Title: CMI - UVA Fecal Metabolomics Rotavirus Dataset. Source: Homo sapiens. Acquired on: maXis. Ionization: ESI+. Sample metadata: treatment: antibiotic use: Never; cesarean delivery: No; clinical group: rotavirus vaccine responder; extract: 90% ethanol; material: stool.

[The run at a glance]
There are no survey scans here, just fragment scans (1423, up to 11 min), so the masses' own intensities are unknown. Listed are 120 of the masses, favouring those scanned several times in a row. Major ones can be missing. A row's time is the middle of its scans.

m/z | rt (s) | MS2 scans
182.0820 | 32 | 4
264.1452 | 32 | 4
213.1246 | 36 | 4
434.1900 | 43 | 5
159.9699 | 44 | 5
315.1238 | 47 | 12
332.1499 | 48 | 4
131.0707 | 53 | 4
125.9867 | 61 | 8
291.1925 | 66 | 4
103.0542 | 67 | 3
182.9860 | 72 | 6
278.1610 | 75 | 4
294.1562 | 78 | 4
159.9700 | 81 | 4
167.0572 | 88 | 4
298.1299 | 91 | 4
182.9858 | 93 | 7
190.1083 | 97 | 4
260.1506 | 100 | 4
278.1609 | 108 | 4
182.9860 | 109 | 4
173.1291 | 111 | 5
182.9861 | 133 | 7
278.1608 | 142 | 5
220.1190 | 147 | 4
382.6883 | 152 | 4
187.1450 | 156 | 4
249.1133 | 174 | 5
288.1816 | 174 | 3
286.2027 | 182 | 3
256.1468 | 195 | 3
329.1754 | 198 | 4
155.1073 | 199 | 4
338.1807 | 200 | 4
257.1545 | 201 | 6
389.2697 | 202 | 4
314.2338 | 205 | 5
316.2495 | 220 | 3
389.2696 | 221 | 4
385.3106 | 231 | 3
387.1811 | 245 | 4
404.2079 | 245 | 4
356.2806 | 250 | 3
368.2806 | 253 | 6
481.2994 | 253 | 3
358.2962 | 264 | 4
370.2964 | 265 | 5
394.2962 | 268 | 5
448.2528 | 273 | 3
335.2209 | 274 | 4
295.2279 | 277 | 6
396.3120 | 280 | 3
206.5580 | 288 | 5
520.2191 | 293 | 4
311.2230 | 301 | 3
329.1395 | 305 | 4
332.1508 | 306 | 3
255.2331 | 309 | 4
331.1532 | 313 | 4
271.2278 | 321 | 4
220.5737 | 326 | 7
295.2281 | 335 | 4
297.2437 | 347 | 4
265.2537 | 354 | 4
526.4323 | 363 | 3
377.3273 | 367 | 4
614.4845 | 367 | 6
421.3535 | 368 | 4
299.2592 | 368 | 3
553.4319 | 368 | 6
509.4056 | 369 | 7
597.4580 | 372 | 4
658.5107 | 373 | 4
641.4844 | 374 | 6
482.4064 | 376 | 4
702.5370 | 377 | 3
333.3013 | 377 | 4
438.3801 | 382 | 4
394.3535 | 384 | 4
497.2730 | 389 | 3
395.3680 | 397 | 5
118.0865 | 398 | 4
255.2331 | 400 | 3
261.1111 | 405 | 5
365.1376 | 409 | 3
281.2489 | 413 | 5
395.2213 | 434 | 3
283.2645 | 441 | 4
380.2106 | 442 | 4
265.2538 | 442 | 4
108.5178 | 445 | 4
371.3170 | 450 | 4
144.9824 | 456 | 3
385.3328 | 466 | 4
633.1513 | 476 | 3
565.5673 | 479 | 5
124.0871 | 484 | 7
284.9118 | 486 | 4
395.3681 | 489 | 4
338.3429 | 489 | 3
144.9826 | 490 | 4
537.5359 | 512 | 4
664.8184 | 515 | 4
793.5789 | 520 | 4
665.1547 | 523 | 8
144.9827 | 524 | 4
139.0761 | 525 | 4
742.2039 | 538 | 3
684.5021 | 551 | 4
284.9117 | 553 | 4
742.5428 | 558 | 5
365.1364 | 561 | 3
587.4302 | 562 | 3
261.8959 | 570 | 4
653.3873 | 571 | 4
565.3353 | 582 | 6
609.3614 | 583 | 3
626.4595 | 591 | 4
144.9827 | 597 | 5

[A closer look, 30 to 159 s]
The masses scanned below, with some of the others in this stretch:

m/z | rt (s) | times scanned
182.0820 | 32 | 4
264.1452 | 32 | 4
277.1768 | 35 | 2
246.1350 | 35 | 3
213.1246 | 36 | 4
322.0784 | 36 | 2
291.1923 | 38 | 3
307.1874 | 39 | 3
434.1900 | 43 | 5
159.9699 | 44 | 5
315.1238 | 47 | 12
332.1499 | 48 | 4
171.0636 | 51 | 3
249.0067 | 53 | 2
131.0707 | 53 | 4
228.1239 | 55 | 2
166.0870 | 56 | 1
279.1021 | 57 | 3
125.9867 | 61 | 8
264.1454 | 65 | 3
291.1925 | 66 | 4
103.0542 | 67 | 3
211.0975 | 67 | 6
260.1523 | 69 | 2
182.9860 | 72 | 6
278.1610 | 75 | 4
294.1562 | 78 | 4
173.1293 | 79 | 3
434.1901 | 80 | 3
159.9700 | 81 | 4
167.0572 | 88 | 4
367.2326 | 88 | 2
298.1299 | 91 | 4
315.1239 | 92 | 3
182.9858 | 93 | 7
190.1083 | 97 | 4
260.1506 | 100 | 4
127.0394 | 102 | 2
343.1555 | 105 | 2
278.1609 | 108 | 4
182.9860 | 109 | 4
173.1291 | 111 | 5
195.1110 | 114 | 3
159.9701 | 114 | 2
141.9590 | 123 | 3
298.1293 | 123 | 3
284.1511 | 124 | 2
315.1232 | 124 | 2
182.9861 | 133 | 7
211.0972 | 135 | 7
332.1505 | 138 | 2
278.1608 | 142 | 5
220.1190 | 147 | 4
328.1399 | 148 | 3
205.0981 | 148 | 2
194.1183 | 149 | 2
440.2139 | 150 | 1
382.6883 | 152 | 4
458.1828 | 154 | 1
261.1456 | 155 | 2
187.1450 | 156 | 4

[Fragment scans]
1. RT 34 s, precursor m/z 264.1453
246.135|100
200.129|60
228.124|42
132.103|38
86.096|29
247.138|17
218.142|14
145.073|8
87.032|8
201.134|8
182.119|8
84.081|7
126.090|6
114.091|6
Likely formula C11H21NO6 ([M+H]+, ion C11H22NO6+).
Candidates for C11H21NO6 [M+H]+, with the chance of each:
  CC(C)CC(NCC(=O)C(O)C(O)CO)C(=O)O 8%
  CC(C)CC(NC1OC(CO)C(O)C1O)C(=O)O (in silico) 3%
  CC(C)CC(NC(=O)CC(O)C(O)CO)C(=O)O (in silico) 3%
  other 86%
Peak formulas, by exact mass:
  246.135: C11H20NO5+ (H2O lost)
  228.124: C11H18NO4+ (2 H2O lost)
  200.129: C10H18NO3+ (CH2O2 + H2O lost)
  182.119: C10H16NO2+
  132.103: C6H14NO2+ (C5H8O4 lost)
  114.091: C6H12NO+ (C5H10O5 lost)
  86.096: C5H12N+ (C6H10O6 lost)
  84.081: C5H10N+ (C6H12O6 lost)

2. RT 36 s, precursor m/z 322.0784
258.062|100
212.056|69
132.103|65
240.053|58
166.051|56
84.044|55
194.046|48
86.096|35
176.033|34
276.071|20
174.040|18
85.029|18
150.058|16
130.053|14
Likely formula C11H15NO10 ([M+H]+, ion C11H16NO10+).
Candidates for C11H15NO10 [M+H]+, with the chance of each:
  O=C(O)CCC(NC(CC(C(=O)O)C(=O)O)C(=O)O)C(=O)O (in silico) 8%
  O=C(O)CCC(NC(=O)CC(O)(CC(=O)O)C(=O)O)C(=O)O 5%
  O=C(O)CCC(NC(C(=O)O)C(CC(=O)O)C(=O)O)C(=O)O (in silico) 3%
  other 84%
Peak formulas, by exact mass:
  258.062: C10H12NO7+ (CH2O2 + H2O lost)
  212.056: C9H10NO5+ (C2H6O5 lost)
  194.046: C9H8NO4+
  174.040: C6H8NO5+ (C5H8O5 lost)
  166.051: C8H8NO3+ (C3H8O7 lost)
  86.096: C5H12N+
  85.029: C4H5O2+
  84.044: C4H6NO+

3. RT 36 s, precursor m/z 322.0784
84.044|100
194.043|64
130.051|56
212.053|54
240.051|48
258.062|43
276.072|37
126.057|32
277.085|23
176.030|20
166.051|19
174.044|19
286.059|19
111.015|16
Likely formula C11H15NO10 ([M+H]+, ion C11H16NO10+).

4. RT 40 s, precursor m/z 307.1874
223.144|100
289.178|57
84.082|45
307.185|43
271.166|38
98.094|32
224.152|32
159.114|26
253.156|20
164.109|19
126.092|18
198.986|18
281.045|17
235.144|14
Ion formula C13H27N2O6+; adduct and structure open.
Peak formulas, by exact mass:
  307.185: precursor
  271.166: C13H23N2O4+ (2 H2O lost)
  253.156: C13H21N2O3+ (3 H2O lost)
  235.144: C13H19N2O2+
  224.152: C12H20N2O2+•
  223.144: C12H19N2O2+
  126.092: C7H12NO+ (C6H15NO5 lost)

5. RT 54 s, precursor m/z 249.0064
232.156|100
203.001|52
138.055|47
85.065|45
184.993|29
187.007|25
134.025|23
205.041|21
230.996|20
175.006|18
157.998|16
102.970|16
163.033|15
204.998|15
Precursor loses H2O to 230.996, CH2O2 to 203.001, C2H2O3 to 175.006. No confident formula. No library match.

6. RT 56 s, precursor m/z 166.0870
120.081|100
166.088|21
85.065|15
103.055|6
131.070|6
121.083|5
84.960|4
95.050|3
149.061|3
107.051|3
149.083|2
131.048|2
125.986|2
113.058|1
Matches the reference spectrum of Phenylalanine. Formula C9H11NO2, ion [M+H]+, structure NC(Cc1ccccc1)C(=O)O.
Peak formulas, by exact mass:
  166.088: precursor
  120.081: C8H10N+ (CH2O2 lost)
  103.055: C8H7+ (CH5NO2 lost)

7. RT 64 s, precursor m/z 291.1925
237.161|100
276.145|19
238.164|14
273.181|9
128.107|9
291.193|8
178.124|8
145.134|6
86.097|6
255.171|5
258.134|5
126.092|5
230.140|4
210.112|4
Likely formula C13H26N2O5 ([M+H]+, ion C13H27N2O5+).
Peak formulas, by exact mass:
  291.193: precursor
  273.181: C13H25N2O4+ (H2O lost)
  255.171: C13H23N2O3+ (2 H2O lost)
  237.161: C13H21N2O2+ (3 H2O lost)
  230.140: C11H20NO4+ (C2H7NO lost)
  178.124: C11H16NO+
  145.134: C7H17N2O+ (C6H10O4 lost)
  128.107: C7H14NO+ (C6H13NO4 lost)
  126.092: C7H12NO+ (C6H15NO4 lost)
  86.097: C5H12N+

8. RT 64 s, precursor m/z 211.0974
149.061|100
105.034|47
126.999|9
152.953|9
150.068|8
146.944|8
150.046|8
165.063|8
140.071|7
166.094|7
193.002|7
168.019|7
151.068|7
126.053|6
Likely formula C11H14O4 ([M+H]+, ion C11H15O4+).
Candidates for C11H14O4 [M+H]+, with the chance of each:
  2-(2-Hydroxyethoxy)ethyl benzoate, O=C(OCCOCCO)c1ccccc1 39%
  2-(methoxymethoxy)ethyl benzoate, COCOCCOC(=O)c1ccccc1 12%
  other 49%
Peak formulas, by exact mass:
  149.061: C9H9O2+ (C2H6O2 lost)
  105.034: C7H5O+ (C4H10O3 lost)

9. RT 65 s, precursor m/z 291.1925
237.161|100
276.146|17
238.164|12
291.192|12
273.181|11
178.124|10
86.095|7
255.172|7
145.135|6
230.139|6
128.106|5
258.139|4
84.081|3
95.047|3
Likely formula C13H26N2O5 ([M+H]+, ion C13H27N2O5+).
Peak formulas, by exact mass:
  291.192: precursor
  273.181: C13H25N2O4+ (H2O lost)
  255.172: C13H23N2O3+ (2 H2O lost)
  237.161: C13H21N2O2+ (3 H2O lost)
  230.139: C11H20NO4+ (C2H7NO lost)
  178.124: C11H16NO+

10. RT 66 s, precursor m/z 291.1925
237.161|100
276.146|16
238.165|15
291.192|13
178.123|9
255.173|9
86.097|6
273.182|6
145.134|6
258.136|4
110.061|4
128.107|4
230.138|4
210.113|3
Likely formula C13H26N2O5 ([M+H]+, ion C13H27N2O5+).
Peak formulas, by exact mass:
  291.192: precursor
  273.182: C13H25N2O4+ (H2O lost)
  237.161: C13H21N2O2+ (3 H2O lost)
  230.138: C11H20NO4+ (C2H7NO lost)
  178.123: C11H16NO+
  145.134: C7H17N2O+ (C6H10O4 lost)
  128.107: C7H14NO+ (C6H13NO4 lost)
  110.061: C6H8NO+
  86.097: C5H12N+

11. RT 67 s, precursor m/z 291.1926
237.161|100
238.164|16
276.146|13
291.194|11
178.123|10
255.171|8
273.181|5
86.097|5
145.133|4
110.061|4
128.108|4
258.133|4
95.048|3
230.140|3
Likely formula C13H26N2O5 ([M+H]+, ion C13H27N2O5+).
Peak formulas, by exact mass:
  291.194: precursor
  273.181: C13H25N2O4+ (H2O lost)
  255.171: C13H23N2O3+ (2 H2O lost)
  237.161: C13H21N2O2+ (3 H2O lost)
  178.123: C11H16NO+
  86.097: C5H12N+

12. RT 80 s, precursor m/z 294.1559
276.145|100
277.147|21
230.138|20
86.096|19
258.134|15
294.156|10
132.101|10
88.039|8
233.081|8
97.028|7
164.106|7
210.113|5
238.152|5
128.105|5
Likely formula C12H23NO7 ([M+H]+, ion C12H24NO7+).
Peak formulas, by exact mass:
  294.156: precursor
  276.145: C12H22NO6+ (H2O lost)
  258.134: C12H20NO5+ (2 H2O lost)
  210.113: C11H16NO3+
  97.028: C5H5O2+
  88.039: C3H6NO2+
  86.096: C5H12N+

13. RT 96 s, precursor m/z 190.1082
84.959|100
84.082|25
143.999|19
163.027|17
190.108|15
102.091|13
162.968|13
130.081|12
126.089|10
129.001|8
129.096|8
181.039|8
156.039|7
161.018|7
Tentative composition C8H16NO4+. Much of the strong signal is not assigned to this ion.

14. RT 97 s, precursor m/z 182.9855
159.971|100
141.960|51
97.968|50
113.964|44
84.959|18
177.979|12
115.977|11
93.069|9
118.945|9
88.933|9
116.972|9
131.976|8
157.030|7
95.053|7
Likely inorganic or metal-containing ion.

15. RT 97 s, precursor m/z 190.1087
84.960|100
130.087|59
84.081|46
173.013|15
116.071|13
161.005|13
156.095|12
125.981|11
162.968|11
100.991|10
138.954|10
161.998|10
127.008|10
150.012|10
Ion formula C8H16NO4+; adduct and structure open. This scan alone may not settle the call. Much of the strong signal is not assigned to this ion.

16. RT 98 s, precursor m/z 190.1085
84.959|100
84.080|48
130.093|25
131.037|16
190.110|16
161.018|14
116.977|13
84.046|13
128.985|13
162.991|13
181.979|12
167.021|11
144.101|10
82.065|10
Ion formula C8H16NO4+; adduct and structure open. This scan alone may not settle the call. Much of the strong signal is not assigned to this ion.

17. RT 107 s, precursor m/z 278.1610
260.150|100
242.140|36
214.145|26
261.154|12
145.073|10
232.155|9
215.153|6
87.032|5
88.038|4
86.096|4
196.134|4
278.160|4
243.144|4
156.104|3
Level 3: related to the [M+H]+ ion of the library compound, CC(C)CC(NC(C=O)C(O)C(O)C(O)CO)C(=O)O, with -O (-15.9949 Da). That gives C12H23NO6 ([M+H]+). Treat the relationship as a lead only.
Peak formulas, by exact mass:
  278.160: precursor
  260.150: C12H22NO5+ (H2O lost)
  242.140: C12H20NO4+ (2 H2O lost)
  232.155: C11H22NO4+ (CH2O2 lost)
  214.145: C11H20NO3+ (CH2O2 + H2O lost)
  196.134: C11H18NO2+
  86.096: C5H12N+ (C7H12O6 lost)

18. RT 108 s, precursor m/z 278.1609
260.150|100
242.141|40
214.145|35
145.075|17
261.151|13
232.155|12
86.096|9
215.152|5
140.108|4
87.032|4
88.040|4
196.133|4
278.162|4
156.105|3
Likely formula C12H23NO6 ([M+H]+, ion C12H24NO6+).
Peak formulas, by exact mass:
  278.162: precursor
  260.150: C12H22NO5+ (H2O lost)
  232.155: C11H22NO4+ (CH2O2 lost)
  214.145: C11H20NO3+ (CH2O2 + H2O lost)
  140.108: C8H14NO+ (C4H10O5 lost)
  86.096: C5H12N+ (C7H12O6 lost)

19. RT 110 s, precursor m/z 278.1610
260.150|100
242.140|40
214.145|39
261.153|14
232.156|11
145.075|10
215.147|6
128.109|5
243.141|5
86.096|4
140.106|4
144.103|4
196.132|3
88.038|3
Likely formula C12H23NO6 ([M+H]+, ion C12H24NO6+).
Peak formulas, by exact mass:
  260.150: C12H22NO5+ (H2O lost)
  214.145: C11H20NO3+ (CH2O2 + H2O lost)
  86.096: C5H12N+ (C7H12O6 lost)

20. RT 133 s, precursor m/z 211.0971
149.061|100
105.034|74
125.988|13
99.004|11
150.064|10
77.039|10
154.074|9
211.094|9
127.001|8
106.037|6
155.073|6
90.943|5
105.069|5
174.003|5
Likely formula C11H14O4 ([M+H]+, ion C11H15O4+).
Peak formulas, by exact mass:
  149.061: C9H9O2+ (C2H6O2 lost)
  105.069: C8H9+ (C3H6O4 lost)
  105.034: C7H5O+ (C4H10O3 lost)
  77.039: C6H5+ (C5H10O4 lost)

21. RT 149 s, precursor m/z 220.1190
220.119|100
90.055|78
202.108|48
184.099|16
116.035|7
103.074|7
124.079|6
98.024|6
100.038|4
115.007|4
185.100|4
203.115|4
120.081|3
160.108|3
[M+H]+ of C9H17NO5: pantothenic acid, CC(C)(CO)C(O)C(=O)NCCC(=O)O.
Candidates for C9H17NO5 [M+H]+, with the chance of each:
  pantothenic acid, CC(C)(CO)C(O)C(=O)NCCC(=O)O 90%
  other 10%
Peak formulas, by exact mass:
  220.119: precursor
  202.108: C9H16NO4+ (H2O lost)
  116.035: C4H6NO3+ from *C(=O)NCCC(=O)O
  98.024: C4H4NO2+
  90.055: C3H8NO2+ (C6H10O3 lost)

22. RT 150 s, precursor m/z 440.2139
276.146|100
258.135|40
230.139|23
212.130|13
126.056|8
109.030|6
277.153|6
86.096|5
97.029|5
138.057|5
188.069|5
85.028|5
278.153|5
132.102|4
Tentative composition C18H34NO11+.
Peak formulas, by exact mass:
  276.146: C12H22NO6+ (C6H12O5 lost)
  258.135: C12H20NO5+ (C6H14O6 lost)
  230.139: C11H20NO4+
  132.102: C6H14NO2+
  126.056: C6H8NO2+
  109.030: C6H5O2+
  97.029: C5H5O2+
  86.096: C5H12N+
  85.028: C4H5O2+

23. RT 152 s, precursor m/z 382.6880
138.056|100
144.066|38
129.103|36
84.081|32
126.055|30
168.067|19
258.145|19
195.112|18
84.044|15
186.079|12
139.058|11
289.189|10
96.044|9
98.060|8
Low-mass fragments fit 144.066 C6H10NO3+, 138.056 C7H8NO2+, 129.103 C6H13N2O+, 126.055 C6H8NO2+, 98.060 C5H8NO+, 84.081 C5H10N+, 84.044 C4H6NO+. No confident formula. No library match.

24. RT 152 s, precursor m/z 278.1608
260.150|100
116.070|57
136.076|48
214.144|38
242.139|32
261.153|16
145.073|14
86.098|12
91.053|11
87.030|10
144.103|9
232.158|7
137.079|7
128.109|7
Likely formula C12H23NO6 ([M+H]+, ion C12H24NO6+).
Peak formulas, by exact mass:
  260.150: C12H22NO5+ (H2O lost)
  242.139: C12H20NO4+ (2 H2O lost)
  214.144: C11H20NO3+ (CH2O2 + H2O lost)
  144.103: C7H14NO2+ (C5H10O4 lost)
  136.076: C8H10NO+
  116.070: C5H10NO2+ (C7H14O4 lost)

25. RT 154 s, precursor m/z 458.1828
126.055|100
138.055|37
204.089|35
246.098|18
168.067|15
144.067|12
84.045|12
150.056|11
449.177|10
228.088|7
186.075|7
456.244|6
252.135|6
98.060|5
Tentative composition C24H28NO8+.
Peak formulas, by exact mass:
  246.098: C10H16NO6+
  228.088: C10H14NO5+
  168.067: C8H10NO3+
  150.056: C8H8NO2+
  144.067: C6H10NO3+
  138.055: C7H8NO2+
  126.055: C6H8NO2+
  98.060: C5H8NO+
  84.045: C4H6NO+

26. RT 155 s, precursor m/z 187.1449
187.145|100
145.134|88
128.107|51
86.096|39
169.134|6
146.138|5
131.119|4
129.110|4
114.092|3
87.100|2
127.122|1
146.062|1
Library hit: N-(5-acetamidopentyl)acetamide; C9H18N2O2; [M+H]+; CC(=O)NCCCCCNC(C)=O.
Peak formulas, by exact mass:
  187.145: precursor
  169.134: C9H17N2O+ (H2O lost)
  145.134: C7H17N2O+ (C2H2O lost)
  131.119: C6H15N2O+ (C3H4O lost)
  128.107: C7H14NO+ from *CCCCCNC(C)=O
  114.092: C6H12NO+ from *CCCCNC(C)=O
  86.096: C5H12N+ (C4H7NO2 lost)

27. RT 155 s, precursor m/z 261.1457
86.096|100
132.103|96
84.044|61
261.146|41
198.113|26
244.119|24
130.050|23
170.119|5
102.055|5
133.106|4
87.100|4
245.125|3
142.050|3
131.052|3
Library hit: gamma-Glutamylleucine; C11H20N2O5; [M+H]+; CC(C)CC(NC(=O)CCC(N)C(=O)O)C(=O)O. A positional isomer or stereoisomer could give the same spectrum.
Peak formulas, by exact mass:
  261.146: precursor
  244.119: C11H18NO5+ (NH3 lost)
  198.113: C10H16NO3+ (CH5NO2 lost)
  142.050: C6H8NO3+ (C5H13NO2 lost)
  132.103: C6H14NO2+ (C5H7NO3 lost)
  130.050: C5H8NO3+ (C6H13NO2 lost)
  102.055: C4H8NO2+ (C7H13NO3 lost)
  86.096: C5H12N+ (C6H9NO5 lost)
  84.044: C4H6NO+ (C7H15NO4 lost)

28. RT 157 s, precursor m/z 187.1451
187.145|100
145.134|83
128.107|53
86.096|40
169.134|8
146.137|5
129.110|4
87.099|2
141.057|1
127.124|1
[M+H]+ of C9H18N2O2: N-(5-acetamidopentyl)acetamide, CC(=O)NCCCCCNC(C)=O.
Candidates for C9H18N2O2 [M+H]+, with the chance of each:
  N-(5-acetamidopentyl)acetamide, CC(=O)NCCCCCNC(C)=O 100%
  other 0%
Peak formulas, by exact mass:
  187.145: precursor
  169.134: C9H17N2O+ (H2O lost)
  145.134: C7H17N2O+ (C2H2O lost)
  128.107: C7H14NO+ from *CCCCCNC(C)=O
  86.096: C5H12N+ (C4H7NO2 lost)

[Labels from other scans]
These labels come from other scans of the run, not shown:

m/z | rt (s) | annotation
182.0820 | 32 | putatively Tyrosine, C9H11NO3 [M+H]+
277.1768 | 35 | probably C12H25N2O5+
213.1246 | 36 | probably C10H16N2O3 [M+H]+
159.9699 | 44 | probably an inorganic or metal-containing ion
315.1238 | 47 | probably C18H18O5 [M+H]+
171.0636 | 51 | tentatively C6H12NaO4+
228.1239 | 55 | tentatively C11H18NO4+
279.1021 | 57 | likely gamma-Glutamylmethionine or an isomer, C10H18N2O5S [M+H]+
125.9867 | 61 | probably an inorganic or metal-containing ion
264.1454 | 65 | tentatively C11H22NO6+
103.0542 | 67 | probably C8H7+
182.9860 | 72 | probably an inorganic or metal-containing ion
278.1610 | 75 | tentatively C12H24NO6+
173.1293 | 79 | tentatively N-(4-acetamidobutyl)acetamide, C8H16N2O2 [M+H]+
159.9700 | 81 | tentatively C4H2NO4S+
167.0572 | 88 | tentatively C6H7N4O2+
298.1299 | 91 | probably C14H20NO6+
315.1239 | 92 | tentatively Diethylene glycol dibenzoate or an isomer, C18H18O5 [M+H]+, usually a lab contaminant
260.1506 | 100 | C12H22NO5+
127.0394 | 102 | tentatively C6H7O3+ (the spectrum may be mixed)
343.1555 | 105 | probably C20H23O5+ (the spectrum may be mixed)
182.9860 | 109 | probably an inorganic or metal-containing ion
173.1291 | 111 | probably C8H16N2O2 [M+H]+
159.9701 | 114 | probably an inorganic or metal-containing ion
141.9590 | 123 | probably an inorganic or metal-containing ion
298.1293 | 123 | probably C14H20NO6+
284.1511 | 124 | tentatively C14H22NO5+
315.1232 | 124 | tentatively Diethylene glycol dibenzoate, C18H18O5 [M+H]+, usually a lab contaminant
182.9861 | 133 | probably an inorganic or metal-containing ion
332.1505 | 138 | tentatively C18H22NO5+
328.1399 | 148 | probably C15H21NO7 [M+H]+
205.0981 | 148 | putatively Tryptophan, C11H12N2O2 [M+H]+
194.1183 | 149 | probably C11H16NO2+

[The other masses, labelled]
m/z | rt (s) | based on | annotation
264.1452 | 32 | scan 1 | probably C11H21NO6 [M+H]+
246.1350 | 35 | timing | probably [M+H-H2O]+ of the molecule that gives 264.1452 (C11H21NO6)
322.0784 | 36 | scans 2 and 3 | probably C11H15NO10 [M+H]+
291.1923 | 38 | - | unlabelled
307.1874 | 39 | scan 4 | C13H27N2O6+
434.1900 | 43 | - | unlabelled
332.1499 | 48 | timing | probably [M+NH4]+ of the molecule that gives 315.1238 (C18H18O5)
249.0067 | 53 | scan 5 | unlabelled
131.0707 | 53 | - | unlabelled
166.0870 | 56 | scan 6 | putatively Phenylalanine, C9H11NO2 [M+H]+
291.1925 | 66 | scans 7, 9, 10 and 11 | probably C13H26N2O5 [M+H]+
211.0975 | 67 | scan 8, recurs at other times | probably C11H14O4 [M+H]+ (perhaps background, or a peak's tail)
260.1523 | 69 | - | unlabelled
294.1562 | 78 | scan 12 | probably C12H23NO7 [M+H]+
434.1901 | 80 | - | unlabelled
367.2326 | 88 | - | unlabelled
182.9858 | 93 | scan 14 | probably an inorganic or metal-containing ion
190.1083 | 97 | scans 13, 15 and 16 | tentatively C8H16NO4+ (the spectrum may be mixed)
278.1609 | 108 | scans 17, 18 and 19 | probably C12H23NO6 [M+H]+
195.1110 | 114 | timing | probably [M+Na]+ of the molecule that gives 173.1291 (C8H16N2O2)
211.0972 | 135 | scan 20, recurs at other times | probably C11H14O4 [M+H]+ (perhaps background, or a peak's tail)
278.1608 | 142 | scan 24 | probably C12H23NO6 [M+H]+
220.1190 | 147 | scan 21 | pantothenic acid, C9H17NO5 [M+H]+
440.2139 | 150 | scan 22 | tentatively C18H34NO11+
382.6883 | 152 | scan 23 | unlabelled
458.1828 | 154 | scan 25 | tentatively C24H28NO8+
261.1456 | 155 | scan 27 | putatively gamma-Glutamylleucine or an isomer, C11H20N2O5 [M+H]+
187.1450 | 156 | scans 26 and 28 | putatively N-(5-acetamidopentyl)acetamide, C9H18N2O2 [M+H]+

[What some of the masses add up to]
- At 32 s, 2 masses probably come from one molecule, C11H21NO6: 264.1452 [M+H]+ and 246.1350 [M+H-H2O]+.
- At 47 s, 2 masses probably come from one molecule, C18H18O5: 315.1238 [M+H]+ and 332.1499 [M+NH4]+.
- At 111 s, 2 masses probably come from one molecule, C8H16N2O2: 173.1291 [M+H]+ and 195.1110 [M+Na]+.